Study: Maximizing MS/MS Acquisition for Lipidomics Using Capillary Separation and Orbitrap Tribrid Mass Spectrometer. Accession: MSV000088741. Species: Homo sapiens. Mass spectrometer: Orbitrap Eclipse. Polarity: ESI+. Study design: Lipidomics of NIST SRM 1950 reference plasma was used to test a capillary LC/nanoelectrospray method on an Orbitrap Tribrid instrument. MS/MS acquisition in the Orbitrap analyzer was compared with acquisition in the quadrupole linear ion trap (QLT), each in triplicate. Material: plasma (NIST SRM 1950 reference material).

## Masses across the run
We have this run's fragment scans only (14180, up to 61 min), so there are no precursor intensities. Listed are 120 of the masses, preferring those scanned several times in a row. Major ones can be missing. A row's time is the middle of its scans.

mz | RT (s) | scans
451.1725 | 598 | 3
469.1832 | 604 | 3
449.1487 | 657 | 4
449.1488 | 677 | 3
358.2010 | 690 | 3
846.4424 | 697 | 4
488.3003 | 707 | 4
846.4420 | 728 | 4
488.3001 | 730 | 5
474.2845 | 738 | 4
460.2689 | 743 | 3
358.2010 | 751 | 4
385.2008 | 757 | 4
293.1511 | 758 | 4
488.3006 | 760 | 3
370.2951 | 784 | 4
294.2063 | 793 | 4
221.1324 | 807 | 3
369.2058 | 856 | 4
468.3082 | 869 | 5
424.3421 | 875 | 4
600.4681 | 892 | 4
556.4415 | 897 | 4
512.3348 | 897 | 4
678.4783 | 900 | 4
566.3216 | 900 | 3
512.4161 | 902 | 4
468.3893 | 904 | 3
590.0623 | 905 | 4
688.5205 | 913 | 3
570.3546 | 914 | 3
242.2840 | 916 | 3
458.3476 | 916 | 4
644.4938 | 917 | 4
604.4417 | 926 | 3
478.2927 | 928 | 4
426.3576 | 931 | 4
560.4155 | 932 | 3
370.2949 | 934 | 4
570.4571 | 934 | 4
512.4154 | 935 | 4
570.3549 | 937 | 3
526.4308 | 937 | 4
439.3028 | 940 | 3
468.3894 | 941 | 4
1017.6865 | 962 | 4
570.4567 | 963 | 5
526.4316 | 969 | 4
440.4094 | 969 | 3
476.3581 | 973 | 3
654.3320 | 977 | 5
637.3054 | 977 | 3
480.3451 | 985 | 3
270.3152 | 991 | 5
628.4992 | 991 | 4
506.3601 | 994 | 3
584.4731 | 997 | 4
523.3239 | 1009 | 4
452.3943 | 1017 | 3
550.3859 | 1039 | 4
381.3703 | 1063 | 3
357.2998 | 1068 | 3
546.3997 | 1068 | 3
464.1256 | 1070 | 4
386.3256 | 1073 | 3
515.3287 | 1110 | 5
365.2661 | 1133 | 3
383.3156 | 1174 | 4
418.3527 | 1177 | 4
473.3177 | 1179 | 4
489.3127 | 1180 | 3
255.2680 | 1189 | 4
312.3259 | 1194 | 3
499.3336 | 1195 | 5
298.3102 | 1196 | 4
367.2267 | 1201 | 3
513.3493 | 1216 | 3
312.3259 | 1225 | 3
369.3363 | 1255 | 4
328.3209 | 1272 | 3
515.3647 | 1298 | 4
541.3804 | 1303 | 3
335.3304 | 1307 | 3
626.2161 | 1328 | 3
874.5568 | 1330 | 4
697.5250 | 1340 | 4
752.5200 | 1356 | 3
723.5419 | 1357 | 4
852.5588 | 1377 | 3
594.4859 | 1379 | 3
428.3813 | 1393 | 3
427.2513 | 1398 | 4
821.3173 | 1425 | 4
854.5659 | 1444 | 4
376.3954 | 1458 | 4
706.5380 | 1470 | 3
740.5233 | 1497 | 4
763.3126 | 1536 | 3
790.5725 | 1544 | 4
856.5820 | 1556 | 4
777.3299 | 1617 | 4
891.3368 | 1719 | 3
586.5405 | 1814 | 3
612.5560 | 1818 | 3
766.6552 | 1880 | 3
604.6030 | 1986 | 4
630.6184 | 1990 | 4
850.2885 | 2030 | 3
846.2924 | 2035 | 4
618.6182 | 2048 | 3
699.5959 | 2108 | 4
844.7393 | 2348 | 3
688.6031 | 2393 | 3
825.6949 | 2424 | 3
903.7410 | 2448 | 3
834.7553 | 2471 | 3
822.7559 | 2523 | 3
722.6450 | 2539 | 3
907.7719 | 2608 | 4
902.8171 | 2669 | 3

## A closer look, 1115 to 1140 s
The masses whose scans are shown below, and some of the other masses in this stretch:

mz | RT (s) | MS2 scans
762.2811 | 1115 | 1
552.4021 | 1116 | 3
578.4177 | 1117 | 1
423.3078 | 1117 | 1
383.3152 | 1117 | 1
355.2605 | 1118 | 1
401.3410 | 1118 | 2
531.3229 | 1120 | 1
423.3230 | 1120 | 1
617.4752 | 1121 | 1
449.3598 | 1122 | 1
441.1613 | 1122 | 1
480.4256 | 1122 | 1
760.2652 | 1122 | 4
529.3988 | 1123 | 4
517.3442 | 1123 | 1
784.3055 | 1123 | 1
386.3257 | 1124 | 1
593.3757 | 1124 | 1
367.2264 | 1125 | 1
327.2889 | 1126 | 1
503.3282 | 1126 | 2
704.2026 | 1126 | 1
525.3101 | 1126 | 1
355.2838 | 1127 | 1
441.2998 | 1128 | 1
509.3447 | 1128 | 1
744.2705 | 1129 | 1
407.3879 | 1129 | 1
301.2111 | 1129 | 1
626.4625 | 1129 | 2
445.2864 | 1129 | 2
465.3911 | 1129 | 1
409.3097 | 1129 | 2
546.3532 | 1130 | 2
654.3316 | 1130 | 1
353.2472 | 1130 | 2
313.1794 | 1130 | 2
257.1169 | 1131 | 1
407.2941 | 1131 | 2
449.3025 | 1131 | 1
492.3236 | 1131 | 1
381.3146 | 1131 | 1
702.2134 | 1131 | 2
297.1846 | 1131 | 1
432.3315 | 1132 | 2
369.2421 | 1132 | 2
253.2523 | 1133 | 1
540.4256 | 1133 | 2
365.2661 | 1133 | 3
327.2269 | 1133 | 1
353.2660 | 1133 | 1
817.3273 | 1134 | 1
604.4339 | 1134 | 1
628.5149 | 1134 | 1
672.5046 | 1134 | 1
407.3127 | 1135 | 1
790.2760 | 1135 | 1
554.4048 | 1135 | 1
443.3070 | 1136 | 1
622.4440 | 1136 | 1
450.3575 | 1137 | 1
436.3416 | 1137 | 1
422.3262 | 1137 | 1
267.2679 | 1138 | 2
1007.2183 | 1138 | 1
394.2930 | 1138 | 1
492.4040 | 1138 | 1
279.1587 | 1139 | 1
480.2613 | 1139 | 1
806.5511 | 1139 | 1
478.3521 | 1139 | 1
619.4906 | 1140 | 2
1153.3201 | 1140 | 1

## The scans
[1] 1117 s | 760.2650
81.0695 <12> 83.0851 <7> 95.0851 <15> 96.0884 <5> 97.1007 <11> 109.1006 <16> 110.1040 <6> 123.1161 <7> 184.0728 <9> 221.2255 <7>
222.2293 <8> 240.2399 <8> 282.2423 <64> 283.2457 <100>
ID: Best ion formula, uncertain: C33H46NO19+. This scan alone may not settle the call. (p = 0.83).
Assigned peaks:
  282.2423 = C17H32NO2+
  221.2255 = C16H29+
  123.1161 = C9H15+
  109.1006 = C8H13+
  97.1007 = C7H13+
  95.0851 = C7H11+
  83.0851 = C6H11+
  81.0695 = C6H9+

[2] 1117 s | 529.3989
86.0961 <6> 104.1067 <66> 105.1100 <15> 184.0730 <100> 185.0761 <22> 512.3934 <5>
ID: Fragments with one fitting formula: 104.1067 C5H14NO+, 86.0961 C5H12N+. Possible markers: 104.1067 (choline).

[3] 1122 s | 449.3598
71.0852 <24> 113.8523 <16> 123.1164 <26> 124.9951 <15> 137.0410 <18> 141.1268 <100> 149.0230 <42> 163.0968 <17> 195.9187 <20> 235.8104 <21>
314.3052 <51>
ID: Ion formula C26H50NaO4+; adduct and structure open. Another ion of the same compound would help confirm this.

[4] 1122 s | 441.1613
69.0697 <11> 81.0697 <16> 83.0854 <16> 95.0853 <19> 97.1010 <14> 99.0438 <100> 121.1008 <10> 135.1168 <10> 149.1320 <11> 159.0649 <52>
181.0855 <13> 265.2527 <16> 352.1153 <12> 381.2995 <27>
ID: Fragments with one fitting formula: 159.0649 C7H11O4+, 149.1320 C11H17+, 135.1168 C10H15+, 121.1008 C9H13+, 99.0438 C5H7O2+, 97.1010 C7H13+, 95.0853 C7H11+, 83.0854 C6H11+, 81.0697 C6H9+, 69.0697 C5H9+. Candidate ion formulas, none certain: C17H29O13+, score 0.29; C18H25N4O9+, score 0.19.

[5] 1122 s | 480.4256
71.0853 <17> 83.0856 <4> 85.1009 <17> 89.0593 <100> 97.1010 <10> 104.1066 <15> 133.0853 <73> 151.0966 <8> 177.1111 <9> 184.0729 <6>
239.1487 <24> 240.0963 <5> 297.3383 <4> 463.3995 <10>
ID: C26H58NO6+; most likely C26H54O6 as [M+NH4]+. No structure assigned. (p = 0.95). Class: Organooxygen compounds.
Assigned peaks:
  463.3995 = C26H55O6+
  239.1487 = C10H23O6+
  151.0966 = C6H15O4+
  97.1010 = C7H13+
  85.1009 = C6H13+
  83.0856 = C6H11+
  71.0853 = C5H11+
Chance of each structure for C26H54O6 [M+NH4]+:
  2-[2-[2-[2-(2-hexadecoxyethoxy)ethoxy]ethoxy]ethoxy]ethanol, CCCCCCCCCCCCCCCCOCCOCCOCCOCCOCCO (0.48)
  none of these (0.52)

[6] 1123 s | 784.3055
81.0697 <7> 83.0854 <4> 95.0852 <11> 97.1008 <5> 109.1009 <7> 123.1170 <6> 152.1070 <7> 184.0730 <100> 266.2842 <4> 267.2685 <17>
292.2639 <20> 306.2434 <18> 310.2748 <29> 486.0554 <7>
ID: Fragments with one fitting formula: 152.1070 C9H14NO+, 123.1170 C9H15+, 109.1009 C8H13+, 97.1008 C7H13+, 95.0852 C7H11+, 81.0697 C6H9+.

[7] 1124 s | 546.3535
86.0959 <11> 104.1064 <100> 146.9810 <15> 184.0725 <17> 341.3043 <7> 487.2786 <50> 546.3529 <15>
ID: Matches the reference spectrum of LPC 18:0: C26H54NO7P, ion [M+Na]+. (lysophosphatidylcholine).
Assigned peaks:
  546.3529 = C26H54NNaO7P+ precursor
  487.2786 = C23H45NaO7P+
  341.3043 = C21H41O3+
  146.9810 = C2H5NaO4P+
  104.1064 = C5H14NO+
  86.0959 = C5H12N+

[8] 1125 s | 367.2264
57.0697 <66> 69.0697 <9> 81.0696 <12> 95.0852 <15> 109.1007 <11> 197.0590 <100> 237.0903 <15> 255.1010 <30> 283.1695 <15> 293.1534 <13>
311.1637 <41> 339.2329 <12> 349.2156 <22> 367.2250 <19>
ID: Ion formula C24H31O3+; adduct and structure open. (p = 0.99).
Assigned peaks:
  367.2250 = C24H31O3+ precursor
  349.2156 = C24H29O2+
  311.1637 = C20H23O3+
  293.1534 = C20H21O2+
  283.1695 = C19H23O2+
  255.1010 = C16H15O3+
  237.0903 = C16H13O2+
  197.0590 = C13H9O2+
  109.1007 = C8H13+
  95.0852 = C7H11+
  81.0696 = C6H9+
  69.0697 = C5H9+
  57.0697 = C4H9+

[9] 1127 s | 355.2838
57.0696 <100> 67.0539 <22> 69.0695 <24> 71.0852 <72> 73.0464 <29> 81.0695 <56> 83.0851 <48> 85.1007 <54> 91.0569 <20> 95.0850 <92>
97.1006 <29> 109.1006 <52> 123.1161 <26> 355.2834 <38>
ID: Ion formula C21H39O4+; adduct and structure open. (p = 1.00).
Assigned peaks:
  355.2834 = C21H39O4+ precursor
  123.1161 = C9H15+
  109.1006 = C8H13+
  97.1006 = C7H13+
  95.0850 = C7H11+
  85.1007 = C6H13+
  83.0851 = C6H11+
  81.0695 = C6H9+
  71.0852 = C5H11+
  69.0695 = C5H9+
  67.0539 = C5H7+
  57.0696 = C4H9+

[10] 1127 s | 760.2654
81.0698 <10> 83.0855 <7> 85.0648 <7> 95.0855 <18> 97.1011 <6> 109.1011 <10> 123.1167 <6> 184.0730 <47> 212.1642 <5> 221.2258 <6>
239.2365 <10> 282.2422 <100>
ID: Fragments with one fitting formula: 123.1167 C9H15+, 109.1011 C8H13+, 97.1011 C7H13+, 95.0855 C7H11+, 85.0648 C5H9O+, 83.0855 C6H11+, 81.0698 C6H9+.

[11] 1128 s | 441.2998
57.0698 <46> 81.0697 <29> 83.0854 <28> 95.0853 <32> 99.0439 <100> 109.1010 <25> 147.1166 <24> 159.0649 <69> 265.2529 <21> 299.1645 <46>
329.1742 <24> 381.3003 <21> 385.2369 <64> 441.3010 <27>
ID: Best ion formula, uncertain: C28H41O4+. (p = 0.80).
Assigned peaks:
  441.3010 = C28H41O4+ precursor
  385.2369 = C24H33O4+
  329.1742 = C20H25O4+
  159.0649 = C7H11O4+
  147.1166 = C11H15+
  109.1010 = C8H13+
  99.0439 = C5H7O2+
  95.0853 = C7H11+
  83.0854 = C6H11+
  81.0697 = C6H9+
  57.0698 = C4H9+

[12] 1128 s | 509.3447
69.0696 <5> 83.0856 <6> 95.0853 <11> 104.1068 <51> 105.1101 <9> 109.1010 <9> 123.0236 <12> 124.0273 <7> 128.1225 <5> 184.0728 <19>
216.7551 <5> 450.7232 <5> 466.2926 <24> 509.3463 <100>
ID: Fragments with one fitting formula: 109.1010 C8H13+, 104.1068 C5H14NO+, 95.0853 C7H11+, 83.0856 C6H11+, 69.0696 C5H9+. Possible markers: 104.1068 (choline).

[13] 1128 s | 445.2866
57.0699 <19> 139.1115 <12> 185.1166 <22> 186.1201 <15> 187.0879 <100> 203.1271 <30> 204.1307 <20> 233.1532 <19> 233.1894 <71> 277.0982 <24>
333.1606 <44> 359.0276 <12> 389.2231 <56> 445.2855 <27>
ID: Mass differences fit C4H8 to 389.2231. Fragments with one fitting formula: 139.1115 C9H15O+, 57.0699 C4H9+. Candidate ion formulas, none certain: C27H42O3P+, score 0.20.

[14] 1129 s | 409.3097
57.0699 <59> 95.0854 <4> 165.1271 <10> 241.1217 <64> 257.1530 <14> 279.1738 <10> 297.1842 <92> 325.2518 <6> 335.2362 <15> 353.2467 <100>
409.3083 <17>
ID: C28H41O2+; most likely C28H40O2 as [M+H]+. No structure assigned. (p = 0.88).
Assigned peaks:
  409.3083 = C28H41O2+ precursor
  353.2467 = C24H33O2+
  335.2362 = C24H31O+
  325.2518 = C23H33O+
  297.1842 = C20H25O2+
  279.1738 = C20H23O+
  257.1530 = C17H21O2+
  241.1217 = C16H17O2+
  165.1271 = C11H17O+
  95.0854 = C7H11+
  57.0699 = C4H9+
Chance of each structure for C28H40O2 [M+H]+:
  CC(C)(C)C1=CC(=C2C=C(C(C)(C)C)C(=O)C(C(C)(C)C)=C2)C=C(C(C)(C)C)C1=O (0.34)
  CC(C)(C)C1=CC(=C2C=C(C(C)(C)C)C=C(C(C)(C)C)C2=O)C(=O)C(C(C)(C)C)=C1 (0.10)
  CCC(C)C1=CC(=C2C=C(C(C)CC)C(=O)C(C(C)CC)=C2)C=C(C(C)CC)C1=O (0.06)
  CC(C)(C)C1=CC(=O)C=C(C(C)(C)C)C1=C1C(C(C)(C)C)=CC(=O)C=C1C(C)(C)C (0.03)
  none of these (0.47)

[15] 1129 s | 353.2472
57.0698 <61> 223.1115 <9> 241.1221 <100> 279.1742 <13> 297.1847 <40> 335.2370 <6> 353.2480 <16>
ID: Ion formula C24H33O2+; adduct and structure open. Possibly formed in the source. (p = 1.00).
Assigned peaks:
  353.2480 = C24H33O2+ precursor
  335.2370 = C24H31O+
  297.1847 = C20H25O2+
  279.1742 = C20H23O+
  241.1221 = C16H17O2+
  223.1115 = C16H15O+
  57.0698 = C4H9+

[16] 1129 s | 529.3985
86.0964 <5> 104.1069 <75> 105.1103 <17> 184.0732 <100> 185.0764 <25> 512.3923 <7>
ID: Fragments with one fitting formula: 104.1069 C5H14NO+, 86.0964 C5H12N+. Possible markers: 104.1069 (choline). Candidate ion formulas, none certain: C25H58N2O7P+, score 0.12.

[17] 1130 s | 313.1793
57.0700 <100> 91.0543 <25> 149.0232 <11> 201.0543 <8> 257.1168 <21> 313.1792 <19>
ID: Best ion formula, uncertain: C20H25O3+. (p = 0.60).
Assigned peaks:
  313.1792 = C20H25O3+ precursor
  257.1168 = C16H17O3+
  201.0543 = C12H9O3+
  149.0232 = C8H5O3+
  91.0543 = C7H7+
  57.0700 = C4H9+

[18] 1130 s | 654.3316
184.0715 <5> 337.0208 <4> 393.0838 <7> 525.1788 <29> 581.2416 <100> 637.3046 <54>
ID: Best ion formula, uncertain: C33H54NO8P2+. (p = 0.58).
Assigned peaks:
  637.3046 = C33H51O8P2+
  581.2416 = C29H43O8P2+
  525.1788 = C25H35O8P2+
  393.0838 = C15H23O8P2+
Chance of each structure for C33H50O8P2 [M+NH4]+:
  CC(C)(C)c1ccc(OP2(=O)OCC3(CO2)COP(=O)(Oc2ccc(C(C)(C)C)cc2C(C)(C)C)OC3)c(C(C)(C)C)c1 (0.17)
  none of these (0.83)

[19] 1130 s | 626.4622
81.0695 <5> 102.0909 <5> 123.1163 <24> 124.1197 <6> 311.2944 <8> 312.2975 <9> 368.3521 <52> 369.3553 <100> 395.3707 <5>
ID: Fragments with one fitting formula: 123.1163 C9H15+, 102.0909 C5H12NO+.

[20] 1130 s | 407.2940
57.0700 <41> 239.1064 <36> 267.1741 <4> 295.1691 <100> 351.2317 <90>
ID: Best ion formula, uncertain: C28H39O2+. (p = 0.71).
Assigned peaks:
  351.2317 = C24H31O2+
  295.1691 = C20H23O2+
  267.1741 = C19H23O+
  239.1064 = C16H15O2+
  57.0700 = C4H9+

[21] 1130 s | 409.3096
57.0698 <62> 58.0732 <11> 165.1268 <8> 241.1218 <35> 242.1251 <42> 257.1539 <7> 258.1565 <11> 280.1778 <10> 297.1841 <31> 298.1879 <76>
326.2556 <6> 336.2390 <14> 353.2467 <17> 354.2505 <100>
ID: Ion formula C28H41O2+; adduct and structure open. This scan alone may not settle the call. Some main peaks are unassigned, so the spectrum may be mixed.

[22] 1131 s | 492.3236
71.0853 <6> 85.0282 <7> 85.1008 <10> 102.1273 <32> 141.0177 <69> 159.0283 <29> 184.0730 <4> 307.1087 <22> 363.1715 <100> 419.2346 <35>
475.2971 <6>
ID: Ion formula C28H47NO4P+; adduct and structure open. Another ion of the same compound would help confirm this. (p = 0.93).
Assigned peaks:
  475.2971 = C28H44O4P+
  419.2346 = C24H36O4P+
  363.1715 = C20H28O4P+
  307.1087 = C16H20O4P+
  184.0730 = C5H15NO4P+
  85.1008 = C6H13+
  71.0853 = C5H11+

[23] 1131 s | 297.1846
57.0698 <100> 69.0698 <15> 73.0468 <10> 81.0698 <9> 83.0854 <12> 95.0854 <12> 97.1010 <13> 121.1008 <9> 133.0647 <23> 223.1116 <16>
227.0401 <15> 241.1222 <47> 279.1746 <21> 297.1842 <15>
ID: Ion formula C20H25O2+; adduct and structure open. (p = 1.00).
Assigned peaks:
  297.1842 = C20H25O2+ precursor
  279.1746 = C20H23O+
  241.1222 = C16H17O2+
  223.1116 = C16H15O+
  133.0647 = C9H9O+
  121.1008 = C9H13+
  97.1010 = C7H13+
  95.0854 = C7H11+
  83.0854 = C6H11+
  81.0698 = C6H9+
  69.0698 = C5H9+
  57.0698 = C4H9+

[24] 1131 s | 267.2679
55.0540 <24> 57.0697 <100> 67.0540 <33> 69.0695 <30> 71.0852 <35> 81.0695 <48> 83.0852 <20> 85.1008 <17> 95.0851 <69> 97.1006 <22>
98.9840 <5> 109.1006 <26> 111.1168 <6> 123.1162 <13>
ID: Ion formula C18H35O+; adduct and structure open. (p = 1.00).
Assigned peaks:
  123.1162 = C9H15+
  111.1168 = C8H15+
  109.1006 = C8H13+
  97.1006 = C7H13+
  95.0851 = C7H11+
  85.1008 = C6H13+
  83.0852 = C6H11+
  81.0695 = C6H9+
  71.0852 = C5H11+
  69.0695 = C5H9+
  67.0540 = C5H7+
  57.0697 = C4H9+
  55.0540 = C4H7+
Chance of each structure for C18H34O [M+H]+:
  octadec-1-yn-3-ol, C#CC(O)CCCCCCCCCCCCCCC (0.05)
  octadec-1-en-5-one, C=CCCC(=O)CCCCCCCCCCCCC (0.05)
  octadec-17-en-6-one, C=CCCCCCCCCCCC(=O)CCCCC (0.04)
  none of these (0.86)

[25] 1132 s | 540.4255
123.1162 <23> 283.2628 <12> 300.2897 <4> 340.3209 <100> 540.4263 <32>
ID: Ion formula C31H58NO6+; adduct and structure open. (p = 0.99). Class: Fatty Acyls.
Assigned peaks:
  540.4263 = C31H58NO6+ precursor
  340.3209 = C21H42NO2+
  300.2897 = C18H38NO2+
  283.2628 = C18H35O2+
  123.1162 = C9H15+

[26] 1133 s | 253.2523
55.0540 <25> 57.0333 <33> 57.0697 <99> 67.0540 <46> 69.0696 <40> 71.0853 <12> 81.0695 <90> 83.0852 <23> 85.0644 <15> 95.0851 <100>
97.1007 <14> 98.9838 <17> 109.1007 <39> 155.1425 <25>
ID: Ion formula C17H33O+; adduct and structure open. (p = 1.00).
Assigned peaks:
  155.1425 = C10H19O+
  109.1007 = C8H13+
  97.1007 = C7H13+
  95.0851 = C7H11+
  85.0644 = C5H9O+
  83.0852 = C6H11+
  81.0695 = C6H9+
  71.0853 = C5H11+
  69.0696 = C5H9+
  67.0540 = C5H7+
  57.0697 = C4H9+
  57.0333 = C3H5O+
  55.0540 = C4H7+

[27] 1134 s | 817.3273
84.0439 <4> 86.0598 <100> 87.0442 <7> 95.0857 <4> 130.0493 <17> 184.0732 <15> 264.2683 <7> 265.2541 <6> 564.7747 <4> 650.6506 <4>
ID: Fragments with one fitting formula: 130.0493 C5H8NO3+, 87.0442 C4H7O2+, 86.0598 C4H8NO+.

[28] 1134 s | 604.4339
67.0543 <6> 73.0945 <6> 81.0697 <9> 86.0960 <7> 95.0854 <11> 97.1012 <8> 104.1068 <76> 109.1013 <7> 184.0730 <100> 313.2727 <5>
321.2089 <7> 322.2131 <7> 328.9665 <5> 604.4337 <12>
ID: Fragments are those of a lysophosphatidylcholine. Mass fits LPC 24:2, C32H62NO7P, as [M+H]+.
Assigned peaks:
  604.4337 = C32H63NO7P+ precursor
  322.2131 = C15H33NO4P+
  313.2727 = C19H37O3+
  184.0730 = C5H15NO4P+
  109.1013 = C8H13+
  104.1068 = C5H14NO+
  97.1012 = C7H13+
  95.0854 = C7H11+
  86.0960 = C5H12N+
  81.0697 = C6H9+
  67.0543 = C5H7+

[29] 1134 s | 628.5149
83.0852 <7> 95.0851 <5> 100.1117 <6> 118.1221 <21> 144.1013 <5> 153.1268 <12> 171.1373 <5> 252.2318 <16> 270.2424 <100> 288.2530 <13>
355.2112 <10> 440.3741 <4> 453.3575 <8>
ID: C36H70NO7+; most likely C36H69NO7 as [M+H]+. No structure assigned. (p = 0.98).
Assigned peaks:
  453.3575 = C27H49O5+
  288.2530 = C16H34NO3+
  270.2424 = C16H32NO2+
  252.2318 = C16H30NO+
  171.1373 = C10H19O2+
  153.1268 = C10H17O+
  144.1013 = C7H14NO2+
  118.1221 = C6H16NO+
  100.1117 = C6H14N+
  95.0851 = C7H11+
  83.0852 = C6H11+
Chance of each structure for C36H69NO7 [M+H]+:
  CCCCCCCC(O)CC(=O)OC(CCCCCCC)CC(=O)OC(CCCCCCC)CC(=O)NC(CO)CC(C)C (in silico) (0.16)
  none of these (0.84)

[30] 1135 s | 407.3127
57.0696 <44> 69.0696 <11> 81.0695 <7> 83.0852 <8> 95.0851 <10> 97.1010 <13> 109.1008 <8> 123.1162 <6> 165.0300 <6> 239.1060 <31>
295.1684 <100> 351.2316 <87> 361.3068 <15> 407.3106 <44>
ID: Mass differences fit CH2O2 to 361.3068. Fragments with one fitting formula: 123.1162 C9H15+, 109.1008 C8H13+, 97.1010 C7H13+, 95.0851 C7H11+, 83.0852 C6H11+, 81.0695 C6H9+, 69.0696 C5H9+, 57.0696 C4H9+.

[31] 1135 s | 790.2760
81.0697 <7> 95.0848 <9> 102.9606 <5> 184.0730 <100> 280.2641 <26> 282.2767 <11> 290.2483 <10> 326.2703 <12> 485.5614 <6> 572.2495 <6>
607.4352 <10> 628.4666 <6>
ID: Fragments with one fitting formula: 95.0848 C7H11+, 81.0697 C6H9+.

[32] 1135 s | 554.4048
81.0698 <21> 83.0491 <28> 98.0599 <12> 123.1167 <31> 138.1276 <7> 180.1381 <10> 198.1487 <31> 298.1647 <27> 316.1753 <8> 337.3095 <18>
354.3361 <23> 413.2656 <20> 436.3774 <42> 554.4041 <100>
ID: C31H56NO7+; most likely C31H55NO7 as [M+H]+. No structure assigned. (p = 0.93).
Assigned peaks:
  554.4041 = C31H56NO7+ precursor
  436.3774 = C27H50NO3+
  354.3361 = C22H44NO2+
  337.3095 = C22H41O2+
  316.1753 = C15H26NO6+
  298.1647 = C15H24NO5+
  198.1487 = C11H20NO2+
  180.1381 = C11H18NO+
  138.1276 = C9H16N+
  123.1167 = C9H15+
  98.0599 = C5H8NO+
  83.0491 = C5H7O+
  81.0698 = C6H9+

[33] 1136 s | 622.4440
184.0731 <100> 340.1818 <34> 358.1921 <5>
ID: Level 3: PC 24:0 | C32H64NO8P | [M+H]+.
Assigned peaks:
  184.0731 = C5H15NO4P+

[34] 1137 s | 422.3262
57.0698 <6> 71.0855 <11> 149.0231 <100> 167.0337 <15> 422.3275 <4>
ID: C25H44NO4+; most likely C25H40O4 as [M+NH4]+. No structure assigned. (p = 0.94). Class: Benzene and substituted derivatives.
Assigned peaks:
  422.3275 = C25H44NO4+ precursor
  167.0337 = C8H7O4+
  149.0231 = C8H5O3+
  71.0855 = C5H11+
  57.0698 = C4H9+

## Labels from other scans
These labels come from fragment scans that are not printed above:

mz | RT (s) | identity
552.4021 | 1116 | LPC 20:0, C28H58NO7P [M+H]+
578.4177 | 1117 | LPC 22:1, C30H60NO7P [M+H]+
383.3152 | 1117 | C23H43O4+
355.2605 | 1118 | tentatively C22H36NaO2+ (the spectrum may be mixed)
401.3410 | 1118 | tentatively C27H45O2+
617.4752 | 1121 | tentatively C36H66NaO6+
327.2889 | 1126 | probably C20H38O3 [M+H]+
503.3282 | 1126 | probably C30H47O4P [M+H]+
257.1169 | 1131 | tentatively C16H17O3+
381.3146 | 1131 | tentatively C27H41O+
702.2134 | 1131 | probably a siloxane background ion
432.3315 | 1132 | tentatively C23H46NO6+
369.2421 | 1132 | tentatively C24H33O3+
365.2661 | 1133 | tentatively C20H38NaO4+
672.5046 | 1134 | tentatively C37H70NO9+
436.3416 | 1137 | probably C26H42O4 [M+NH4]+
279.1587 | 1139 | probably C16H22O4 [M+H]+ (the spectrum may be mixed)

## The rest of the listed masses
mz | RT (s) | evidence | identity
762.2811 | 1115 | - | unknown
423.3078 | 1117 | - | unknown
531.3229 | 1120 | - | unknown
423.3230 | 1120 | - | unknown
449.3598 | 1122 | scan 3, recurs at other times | probably C26H50NaO4+ (perhaps background, or a peak's tail)
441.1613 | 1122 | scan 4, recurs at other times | unknown (perhaps background, or a peak's tail)
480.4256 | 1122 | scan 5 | probably C26H54O6 [M+NH4]+
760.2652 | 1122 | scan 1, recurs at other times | tentatively C33H46NO19+ (perhaps background, or a peak's tail)
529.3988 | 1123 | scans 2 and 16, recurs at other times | unknown (perhaps background, or a peak's tail)
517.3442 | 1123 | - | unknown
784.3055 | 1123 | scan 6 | unknown
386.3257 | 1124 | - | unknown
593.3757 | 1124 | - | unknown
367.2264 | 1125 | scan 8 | C24H31O3+
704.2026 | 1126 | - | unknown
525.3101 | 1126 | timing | probably [M+Na]+ of the molecule that gives 503.3282 (C30H47O4P)
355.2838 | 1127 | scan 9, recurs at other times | C21H39O4+ (perhaps background, or a peak's tail)
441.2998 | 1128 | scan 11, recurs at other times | tentatively C28H41O4+ (perhaps background, or a peak's tail)
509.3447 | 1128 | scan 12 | unknown
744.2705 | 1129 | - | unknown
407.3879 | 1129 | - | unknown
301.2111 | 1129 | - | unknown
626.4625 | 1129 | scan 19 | unknown
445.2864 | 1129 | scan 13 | unknown
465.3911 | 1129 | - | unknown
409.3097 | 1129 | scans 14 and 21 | probably C28H40O2 [M+H]+
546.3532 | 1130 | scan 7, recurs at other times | putatively LPC 18:0, C26H54NO7P [M+Na]+ (perhaps background, or a peak's tail)
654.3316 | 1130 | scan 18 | tentatively C33H54NO8P2+
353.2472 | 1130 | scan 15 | C24H33O2+
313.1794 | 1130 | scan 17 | tentatively C20H25O3+
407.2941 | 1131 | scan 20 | tentatively C28H39O2+
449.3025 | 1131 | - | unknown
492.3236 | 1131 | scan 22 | probably C28H47NO4P+
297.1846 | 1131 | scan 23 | C20H25O2+
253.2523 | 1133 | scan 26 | C17H33O+
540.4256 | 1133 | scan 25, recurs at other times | C31H58NO6+ (perhaps background, or a peak's tail)
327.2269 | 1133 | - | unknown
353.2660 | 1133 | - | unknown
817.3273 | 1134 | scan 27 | unknown
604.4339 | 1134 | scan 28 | LPC 24:2, C32H62NO7P [M+H]+
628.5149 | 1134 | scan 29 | probably C36H69NO7 [M+H]+
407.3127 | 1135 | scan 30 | unknown
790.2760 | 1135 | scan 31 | unknown
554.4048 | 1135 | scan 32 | probably C31H55NO7 [M+H]+
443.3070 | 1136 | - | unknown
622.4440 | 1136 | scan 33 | PC 24:0, C32H64NO8P [M+H]+
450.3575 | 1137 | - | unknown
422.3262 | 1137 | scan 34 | probably C25H40O4 [M+NH4]+
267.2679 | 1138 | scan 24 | C18H35O+
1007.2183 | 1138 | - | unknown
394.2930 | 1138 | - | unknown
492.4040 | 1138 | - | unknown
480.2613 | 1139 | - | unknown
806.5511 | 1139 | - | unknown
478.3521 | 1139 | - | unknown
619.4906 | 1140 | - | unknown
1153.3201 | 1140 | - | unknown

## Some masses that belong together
- At 1126 s, 2 masses probably come from one molecule, C30H47O4P: 503.3282 [M+H]+ and 525.3101 [M+Na]+.